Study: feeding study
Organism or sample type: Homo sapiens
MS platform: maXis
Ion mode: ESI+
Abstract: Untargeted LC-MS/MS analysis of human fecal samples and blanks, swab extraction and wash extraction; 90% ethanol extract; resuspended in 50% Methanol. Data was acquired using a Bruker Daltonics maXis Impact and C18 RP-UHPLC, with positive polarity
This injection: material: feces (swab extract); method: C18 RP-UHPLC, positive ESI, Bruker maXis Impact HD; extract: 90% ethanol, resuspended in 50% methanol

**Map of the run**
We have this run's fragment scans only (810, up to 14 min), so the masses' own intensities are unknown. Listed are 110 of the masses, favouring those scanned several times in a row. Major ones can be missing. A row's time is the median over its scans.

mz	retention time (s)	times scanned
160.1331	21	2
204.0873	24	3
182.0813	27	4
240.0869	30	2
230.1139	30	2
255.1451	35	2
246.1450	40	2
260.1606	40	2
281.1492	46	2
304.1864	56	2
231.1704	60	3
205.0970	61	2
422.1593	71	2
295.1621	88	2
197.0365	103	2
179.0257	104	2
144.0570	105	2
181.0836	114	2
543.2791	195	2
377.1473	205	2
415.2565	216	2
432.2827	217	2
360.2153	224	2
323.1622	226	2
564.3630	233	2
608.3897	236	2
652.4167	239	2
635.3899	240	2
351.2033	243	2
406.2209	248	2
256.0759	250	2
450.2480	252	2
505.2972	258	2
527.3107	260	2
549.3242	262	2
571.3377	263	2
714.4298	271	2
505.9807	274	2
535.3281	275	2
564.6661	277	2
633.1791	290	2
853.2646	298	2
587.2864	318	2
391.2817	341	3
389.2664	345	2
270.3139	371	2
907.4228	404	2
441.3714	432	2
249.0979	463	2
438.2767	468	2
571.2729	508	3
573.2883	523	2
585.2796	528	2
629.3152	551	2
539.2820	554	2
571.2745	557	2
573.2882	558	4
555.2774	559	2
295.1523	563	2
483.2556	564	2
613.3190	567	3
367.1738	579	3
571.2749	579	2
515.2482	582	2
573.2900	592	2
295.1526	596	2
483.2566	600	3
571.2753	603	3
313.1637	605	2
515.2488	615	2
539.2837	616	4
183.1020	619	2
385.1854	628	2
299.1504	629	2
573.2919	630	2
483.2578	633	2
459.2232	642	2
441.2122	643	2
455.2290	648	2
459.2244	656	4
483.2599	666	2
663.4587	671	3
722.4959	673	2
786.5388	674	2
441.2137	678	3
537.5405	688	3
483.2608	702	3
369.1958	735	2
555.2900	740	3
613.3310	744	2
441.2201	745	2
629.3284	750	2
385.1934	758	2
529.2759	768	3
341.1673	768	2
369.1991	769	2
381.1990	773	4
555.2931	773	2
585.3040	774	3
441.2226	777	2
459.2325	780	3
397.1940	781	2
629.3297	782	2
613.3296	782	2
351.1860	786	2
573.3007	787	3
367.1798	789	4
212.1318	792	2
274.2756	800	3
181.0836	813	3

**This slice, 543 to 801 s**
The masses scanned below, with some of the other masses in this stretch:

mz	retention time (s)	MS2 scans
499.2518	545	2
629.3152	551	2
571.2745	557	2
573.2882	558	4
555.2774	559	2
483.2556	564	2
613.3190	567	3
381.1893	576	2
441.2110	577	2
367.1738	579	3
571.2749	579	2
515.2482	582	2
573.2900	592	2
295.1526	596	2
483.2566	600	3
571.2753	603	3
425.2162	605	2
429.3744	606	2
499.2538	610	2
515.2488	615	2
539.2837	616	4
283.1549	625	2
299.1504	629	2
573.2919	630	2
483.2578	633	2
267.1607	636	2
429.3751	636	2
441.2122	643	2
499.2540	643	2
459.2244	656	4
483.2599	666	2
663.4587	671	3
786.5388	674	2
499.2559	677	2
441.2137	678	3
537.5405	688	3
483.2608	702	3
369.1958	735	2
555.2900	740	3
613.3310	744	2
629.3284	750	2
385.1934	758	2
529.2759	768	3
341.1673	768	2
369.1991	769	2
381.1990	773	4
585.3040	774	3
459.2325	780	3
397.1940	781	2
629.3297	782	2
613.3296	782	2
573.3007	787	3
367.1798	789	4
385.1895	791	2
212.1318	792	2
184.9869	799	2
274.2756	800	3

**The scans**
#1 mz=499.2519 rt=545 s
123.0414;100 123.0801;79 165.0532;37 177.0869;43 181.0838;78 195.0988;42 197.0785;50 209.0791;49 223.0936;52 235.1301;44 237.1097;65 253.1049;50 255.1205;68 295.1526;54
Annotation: Tentative composition C23H40NaO10+. (p = 0.56).
Peaks:
123.0414: C5H8NaO2+
177.0869: C9H14NaO2+
195.0988: C9H16NaO3+

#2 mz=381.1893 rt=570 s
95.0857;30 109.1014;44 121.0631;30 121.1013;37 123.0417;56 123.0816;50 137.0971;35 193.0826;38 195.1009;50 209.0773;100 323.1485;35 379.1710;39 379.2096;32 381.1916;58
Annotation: C18H30NaO7+; most likely C18H30O7 as [M+Na]+. No structure assigned. (p = 0.89).
Peaks:
95.0857: C7H11+
109.1014: C8H13+
121.1013: C9H13+
123.0417: C5H8NaO2+
137.0971: C9H13O+
193.0826: C9H14NaO3+
209.0773: C9H14NaO4+
381.1916: precursor

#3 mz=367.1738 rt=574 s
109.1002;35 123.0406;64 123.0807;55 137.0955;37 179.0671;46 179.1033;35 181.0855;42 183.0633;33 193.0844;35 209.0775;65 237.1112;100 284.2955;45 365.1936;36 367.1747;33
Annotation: Tentative composition C17H28NaO7+. The call may need more than this one scan. (p = 0.67).
Peaks:
123.0406: C5H8NaO2+
137.0955: C9H13O+
179.0671: C8H12NaO3+
179.1033: C9H16NaO2+
181.0855: C10H13O3+
209.0775: C9H14NaO4+
367.1747: precursor

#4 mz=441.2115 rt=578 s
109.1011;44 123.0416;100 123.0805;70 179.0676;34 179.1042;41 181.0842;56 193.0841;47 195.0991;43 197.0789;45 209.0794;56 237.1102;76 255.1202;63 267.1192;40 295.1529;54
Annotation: Tentative composition C20H34NaO9+. A better scan would help confirm this. (p = 0.52).
Peaks:
109.1011: C8H13+
123.0416: C5H8NaO2+
179.0676: C8H12NaO3+
179.1042: C9H16NaO2+

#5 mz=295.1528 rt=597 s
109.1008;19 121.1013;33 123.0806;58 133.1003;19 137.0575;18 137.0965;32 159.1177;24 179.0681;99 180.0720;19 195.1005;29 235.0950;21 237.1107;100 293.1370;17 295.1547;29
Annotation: Tentative composition C14H24NaO5+. A better scan would help confirm this. (p = 0.52).
Peaks:
109.1008: C8H13+
121.1013: C9H13+
137.0575: C6H10NaO2+
137.0965: C9H13O+
159.1177: C12H15+
179.0681: C8H12NaO3+
235.0950: C11H16NaO4+
295.1547: precursor

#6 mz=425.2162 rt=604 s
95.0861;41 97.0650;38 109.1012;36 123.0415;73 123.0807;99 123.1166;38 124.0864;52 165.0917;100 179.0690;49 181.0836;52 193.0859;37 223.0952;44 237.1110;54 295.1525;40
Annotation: C20H34NaO8+; most likely C20H34O8 as [M+Na]+. No structure assigned. A better scan would help confirm this. (p = 0.85).
Peaks:
95.0861: C7H11+
97.0650: C6H9O+
109.1012: C8H13+
123.0415: C5H8NaO2+
123.1166: C9H15+
165.0917: C10H13O2+
193.0859: C11H13O3+

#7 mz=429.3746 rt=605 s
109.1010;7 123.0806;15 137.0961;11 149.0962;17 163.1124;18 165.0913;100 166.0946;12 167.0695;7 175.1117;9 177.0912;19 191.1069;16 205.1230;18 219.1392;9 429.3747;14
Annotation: Tentative composition C29H49O2+. A better scan would help confirm this. (p = 0.83).
Possible structures for C29H48O2 [M+H]+ (probability):
C=C(C)CCCC(C)CCCC(C)CCCC1(C)CCc2c(C)c(O)c(C)c(C)c2O1 0.28
not listed 0.72
Peaks:
109.1010: C8H13+
137.0961: C9H13O+
149.0962: C10H13O+
163.1124: C11H15O+
165.0913: C10H13O2+
175.1117: C12H15O+
177.0912: C11H13O2+
191.1069: C12H15O2+
205.1230: C13H17O2+
219.1392: C14H19O2+
429.3747: precursor

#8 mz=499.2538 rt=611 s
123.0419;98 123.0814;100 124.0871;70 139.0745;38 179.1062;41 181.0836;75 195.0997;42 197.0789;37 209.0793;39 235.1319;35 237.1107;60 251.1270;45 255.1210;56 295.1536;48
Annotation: Tentative composition C23H40NaO10+. (p = 0.56).
Peaks:
123.0419: C5H8NaO2+
179.1062: C11H15O2+

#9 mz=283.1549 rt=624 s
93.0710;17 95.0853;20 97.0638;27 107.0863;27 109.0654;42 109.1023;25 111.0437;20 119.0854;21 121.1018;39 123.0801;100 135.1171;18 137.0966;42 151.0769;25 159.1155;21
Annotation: [M+H]+ of C15H22O5, probably artemisinin, CC1CCC2C(C)C(=O)OC3OC4(C)CCC1C32OO4. (p = 0.71).
Possible structures for C15H22O5 [M+H]+ (probability):
artemisinin, CC1CCC2C(C)C(=O)OC3OC4(C)CCC1C32OO4 0.71
CC1CCC2CC(=O)OC3(C)OC4(C)CCC1C23OO4 0.05
CC1CCC23OOC(C)(O2)C2OC3(C1)C(C)C(=O)C2C 0.04
CC1COC2OC3(C)CCC4C(C)C(=O)CC1C24OO3 0.03
not listed 0.17
Peaks:
93.0710: C7H9+
95.0853: C7H11+
97.0638: C6H9O+
107.0863: C8H11+
109.0654: C7H9O+
109.1023: C8H13+
111.0437: C6H7O2+
119.0854: C9H11+
121.1018: C9H13+
135.1171: C10H15+
137.0966: C9H13O+
151.0769: C9H11O2+
159.1155: C12H15+

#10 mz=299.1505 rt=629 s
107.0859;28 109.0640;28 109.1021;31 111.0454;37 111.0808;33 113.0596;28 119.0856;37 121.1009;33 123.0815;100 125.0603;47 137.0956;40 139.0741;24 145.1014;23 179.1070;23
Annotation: Tentative composition C15H23O6+. (p = 0.75).
Peaks:
107.0859: C8H11+
109.0640: C7H9O+
109.1021: C8H13+
111.0454: C6H7O2+
111.0808: C7H11O+
113.0596: C6H9O2+
119.0856: C9H11+
121.1009: C9H13+
125.0603: C7H9O2+
137.0956: C9H13O+
139.0741: C8H11O2+
145.1014: C11H13+
179.1070: C11H15O2+

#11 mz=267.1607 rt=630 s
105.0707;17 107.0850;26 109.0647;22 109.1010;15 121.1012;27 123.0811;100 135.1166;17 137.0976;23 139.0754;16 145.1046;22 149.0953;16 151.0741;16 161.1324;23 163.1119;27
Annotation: The ion is C15H23O4+. (p = 0.99).
Peaks:
105.0707: C8H9+
107.0850: C8H11+
109.0647: C7H9O+
109.1010: C8H13+
121.1012: C9H13+
135.1166: C10H15+
137.0976: C9H13O+
139.0754: C8H11O2+
149.0953: C10H13O+
151.0741: C9H11O2+
161.1324: C12H17+
163.1119: C11H15O+

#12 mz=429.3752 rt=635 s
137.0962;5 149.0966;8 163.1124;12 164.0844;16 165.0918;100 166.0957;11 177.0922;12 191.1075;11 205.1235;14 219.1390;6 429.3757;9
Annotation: Tentative composition C29H49O2+. (p = 0.69). Class: Prenol lipids.
Possible structures for C29H48O2 [M+H]+ (probability):
C=C(C)CCCC(C)CCCC(C)CCCC1(C)CCc2c(C)c(O)c(C)c(C)c2O1 0.24
not listed 0.76
Peaks:
137.0962: C9H13O+
149.0966: C10H13O+
163.1124: C11H15O+
165.0918: C10H13O2+
177.0922: C11H13O2+
191.1075: C12H15O2+
205.1235: C13H17O2+
219.1390: C14H19O2+
429.3757: precursor

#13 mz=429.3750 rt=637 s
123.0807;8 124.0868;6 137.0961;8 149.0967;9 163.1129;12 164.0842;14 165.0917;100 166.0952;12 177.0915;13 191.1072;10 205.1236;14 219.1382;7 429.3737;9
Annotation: Tentative composition C29H49O2+. (p = 0.69). Class: Prenol lipids.
Possible structures for C29H48O2 [M+H]+ (probability):
C=C(C)CCCC(C)CCCC(C)CCCC1(C)CCc2c(C)c(O)c(C)c(C)c2O1 0.24
not listed 0.76
Peaks:
137.0961: C9H13O+
149.0967: C10H13O+
163.1129: C11H15O+
165.0917: C10H13O2+
177.0915: C11H13O2+
191.1072: C12H15O2+
205.1236: C13H17O2+
219.1382: C14H19O2+
429.3737: precursor

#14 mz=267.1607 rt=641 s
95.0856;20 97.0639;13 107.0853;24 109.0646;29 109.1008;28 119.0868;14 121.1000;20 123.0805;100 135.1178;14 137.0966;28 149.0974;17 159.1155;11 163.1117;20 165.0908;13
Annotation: Tentative composition C15H23O4+. A better scan would help confirm this. (p = 0.82).
Peaks:
95.0856: C7H11+
97.0639: C6H9O+
107.0853: C8H11+
109.0646: C7H9O+
109.1008: C8H13+
119.0868: C9H11+
121.1000: C9H13+
135.1178: C10H15+
137.0966: C9H13O+
149.0974: C10H13O+
159.1155: C12H15+
163.1117: C11H15O+
165.0908: C10H13O2+

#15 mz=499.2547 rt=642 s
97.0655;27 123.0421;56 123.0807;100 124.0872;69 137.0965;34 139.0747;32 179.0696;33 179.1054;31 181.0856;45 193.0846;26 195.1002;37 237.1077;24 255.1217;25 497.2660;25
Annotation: Tentative composition C23H40NaO10+. (p = 0.56).
Peaks:
97.0655: C6H9O+
137.0965: C9H13O+
139.0747: C8H11O2+
181.0856: C10H13O3+
237.1077: C11H18NaO4+

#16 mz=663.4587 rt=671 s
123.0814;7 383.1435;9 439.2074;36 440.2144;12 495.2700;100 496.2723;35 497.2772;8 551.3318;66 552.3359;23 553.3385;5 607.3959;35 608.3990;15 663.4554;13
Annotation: [M+H]+ of C42H63O4P, probably Tris(2,4-di-tert-butylphenyl)phosphate, CC(C)(C)c1ccc(OP(=O)(Oc2ccc(C(C)(C)C)cc2C(C)(C)C)Oc2ccc(C(C)(C)C)cc2C(C)(C)C)c(C(C)(C)C)c1. (p = 0.82). Class: Organic phosphoric acids and derivatives.
Possible structures for C42H63O4P [M+H]+ (probability):
Tris(2,4-di-tert-butylphenyl)phosphate, CC(C)(C)c1ccc(OP(=O)(Oc2ccc(C(C)(C)C)cc2C(C)(C)C)Oc2ccc(C(C)(C)C)cc2C(C)(C)C)c(C(C)(C)C)c1 0.82
not listed 0.18
Peaks:
383.1435: C22H24O4P+
439.2074: C26H32O4P+
495.2700: C30H40O4P+
551.3318: C34H48O4P+
607.3959: C38H56O4P+
663.4554: precursor

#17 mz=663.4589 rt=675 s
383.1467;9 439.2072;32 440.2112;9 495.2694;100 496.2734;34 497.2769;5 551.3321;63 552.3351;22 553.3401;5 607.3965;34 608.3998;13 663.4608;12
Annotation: [M+H]+ of C42H63O4P, probably Tris(2,4-di-tert-butylphenyl)phosphate, CC(C)(C)c1ccc(OP(=O)(Oc2ccc(C(C)(C)C)cc2C(C)(C)C)Oc2ccc(C(C)(C)C)cc2C(C)(C)C)c(C(C)(C)C)c1. (p = 0.84).
Possible structures for C42H63O4P [M+H]+ (probability):
Tris(2,4-di-tert-butylphenyl)phosphate, CC(C)(C)c1ccc(OP(=O)(Oc2ccc(C(C)(C)C)cc2C(C)(C)C)Oc2ccc(C(C)(C)C)cc2C(C)(C)C)c(C(C)(C)C)c1 0.84
not listed 0.16
Peaks:
439.2072: C26H32O4P+
495.2694: C30H40O4P+
551.3321: C34H48O4P+
607.3965: C38H56O4P+

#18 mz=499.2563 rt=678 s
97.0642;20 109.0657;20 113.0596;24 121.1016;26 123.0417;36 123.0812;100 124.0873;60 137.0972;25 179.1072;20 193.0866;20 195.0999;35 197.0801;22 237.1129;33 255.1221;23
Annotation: Tentative composition C23H40NaO10+. (p = 0.56).
Peaks:
97.0642: C6H9O+
109.0657: C7H9O+
113.0596: C6H9O2+
121.1016: C9H13+
123.0417: C5H8NaO2+
137.0972: C9H13O+
179.1072: C11H15O2+
193.0866: C11H13O3+
237.1129: C13H17O4+

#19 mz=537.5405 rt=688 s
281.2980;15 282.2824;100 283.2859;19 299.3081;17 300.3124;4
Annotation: The ion is C34H69N2O2+. Much of the strong signal is not assigned to this ion.

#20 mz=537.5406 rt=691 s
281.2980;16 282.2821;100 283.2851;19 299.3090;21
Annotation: [M+H]+ of C34H68N2O2; a weak lead is N-[2-(hexadecanoylamino)ethyl]hexadecanamide, CCCCCCCCCCCCCCCC(=O)NCCNC(=O)CCCCCCCCCCCCCCC or something close to it. (p = 0.68). Class: Fatty Acyls.
Peaks:
281.2980: C18H37N2+
282.2821: C18H36NO+

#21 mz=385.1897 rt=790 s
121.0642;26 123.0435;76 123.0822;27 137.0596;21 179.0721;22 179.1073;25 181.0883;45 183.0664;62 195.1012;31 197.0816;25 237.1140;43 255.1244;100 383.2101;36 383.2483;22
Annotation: Reads as calcium adduct ion (CaC17H33N2O3S+). (p = 0.59)

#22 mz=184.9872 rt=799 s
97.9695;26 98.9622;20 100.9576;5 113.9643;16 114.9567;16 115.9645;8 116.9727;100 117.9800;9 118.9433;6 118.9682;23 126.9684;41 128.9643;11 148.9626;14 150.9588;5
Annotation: Reads as inorganic or metal-containing ion. (p = 0.80)

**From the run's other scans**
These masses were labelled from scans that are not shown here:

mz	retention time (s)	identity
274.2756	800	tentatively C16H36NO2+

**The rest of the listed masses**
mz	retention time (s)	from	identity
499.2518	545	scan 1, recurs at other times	tentatively C23H40NaO10+ (perhaps background, or a peak's tail)
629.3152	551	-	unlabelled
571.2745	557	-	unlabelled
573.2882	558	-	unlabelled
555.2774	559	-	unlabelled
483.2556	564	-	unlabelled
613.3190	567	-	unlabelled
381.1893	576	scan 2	probably C18H30O7 [M+Na]+
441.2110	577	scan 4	tentatively C20H34NaO9+
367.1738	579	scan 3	tentatively C17H28NaO7+
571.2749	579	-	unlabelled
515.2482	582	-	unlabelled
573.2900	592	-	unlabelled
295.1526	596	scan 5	tentatively C14H24NaO5+
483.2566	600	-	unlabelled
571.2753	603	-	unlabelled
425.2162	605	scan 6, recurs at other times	probably C20H34O8 [M+Na]+ (perhaps background, or a peak's tail)
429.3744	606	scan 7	tentatively C29H49O2+
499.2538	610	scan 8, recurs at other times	tentatively C23H40NaO10+ (perhaps background, or a peak's tail)
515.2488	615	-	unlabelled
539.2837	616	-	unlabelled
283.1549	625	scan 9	likely artemisinin, C15H22O5 [M+H]+
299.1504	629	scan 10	tentatively C15H23O6+
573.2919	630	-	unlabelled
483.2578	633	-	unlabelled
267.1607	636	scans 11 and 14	C15H23O4+
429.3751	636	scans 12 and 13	tentatively C29H49O2+
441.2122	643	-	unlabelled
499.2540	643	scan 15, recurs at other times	tentatively C23H40NaO10+ (perhaps background, or a peak's tail)
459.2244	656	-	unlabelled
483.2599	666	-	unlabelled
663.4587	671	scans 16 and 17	likely Tris(2,4-di-tert-butylphenyl)phosphate, C42H63O4P [M+H]+, usually a lab contaminant
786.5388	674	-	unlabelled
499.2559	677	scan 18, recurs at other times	tentatively C23H40NaO10+ (perhaps background, or a peak's tail)
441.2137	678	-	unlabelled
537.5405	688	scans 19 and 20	tentatively N-[2-(hexadecanoylamino)ethyl]hexadecanamide or an isomer, C34H68N2O2 [M+H]+, usually a lab contaminant
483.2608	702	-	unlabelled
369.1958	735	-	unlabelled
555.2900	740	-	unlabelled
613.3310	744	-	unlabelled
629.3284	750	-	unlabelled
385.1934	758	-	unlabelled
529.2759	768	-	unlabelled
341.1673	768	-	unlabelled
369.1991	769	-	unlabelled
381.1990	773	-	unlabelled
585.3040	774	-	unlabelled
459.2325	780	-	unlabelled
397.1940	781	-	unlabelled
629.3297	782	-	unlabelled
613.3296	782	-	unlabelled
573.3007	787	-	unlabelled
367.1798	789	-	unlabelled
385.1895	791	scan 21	probably a calcium adduct ion
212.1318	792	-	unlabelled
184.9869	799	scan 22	probably an inorganic or metal-containing ion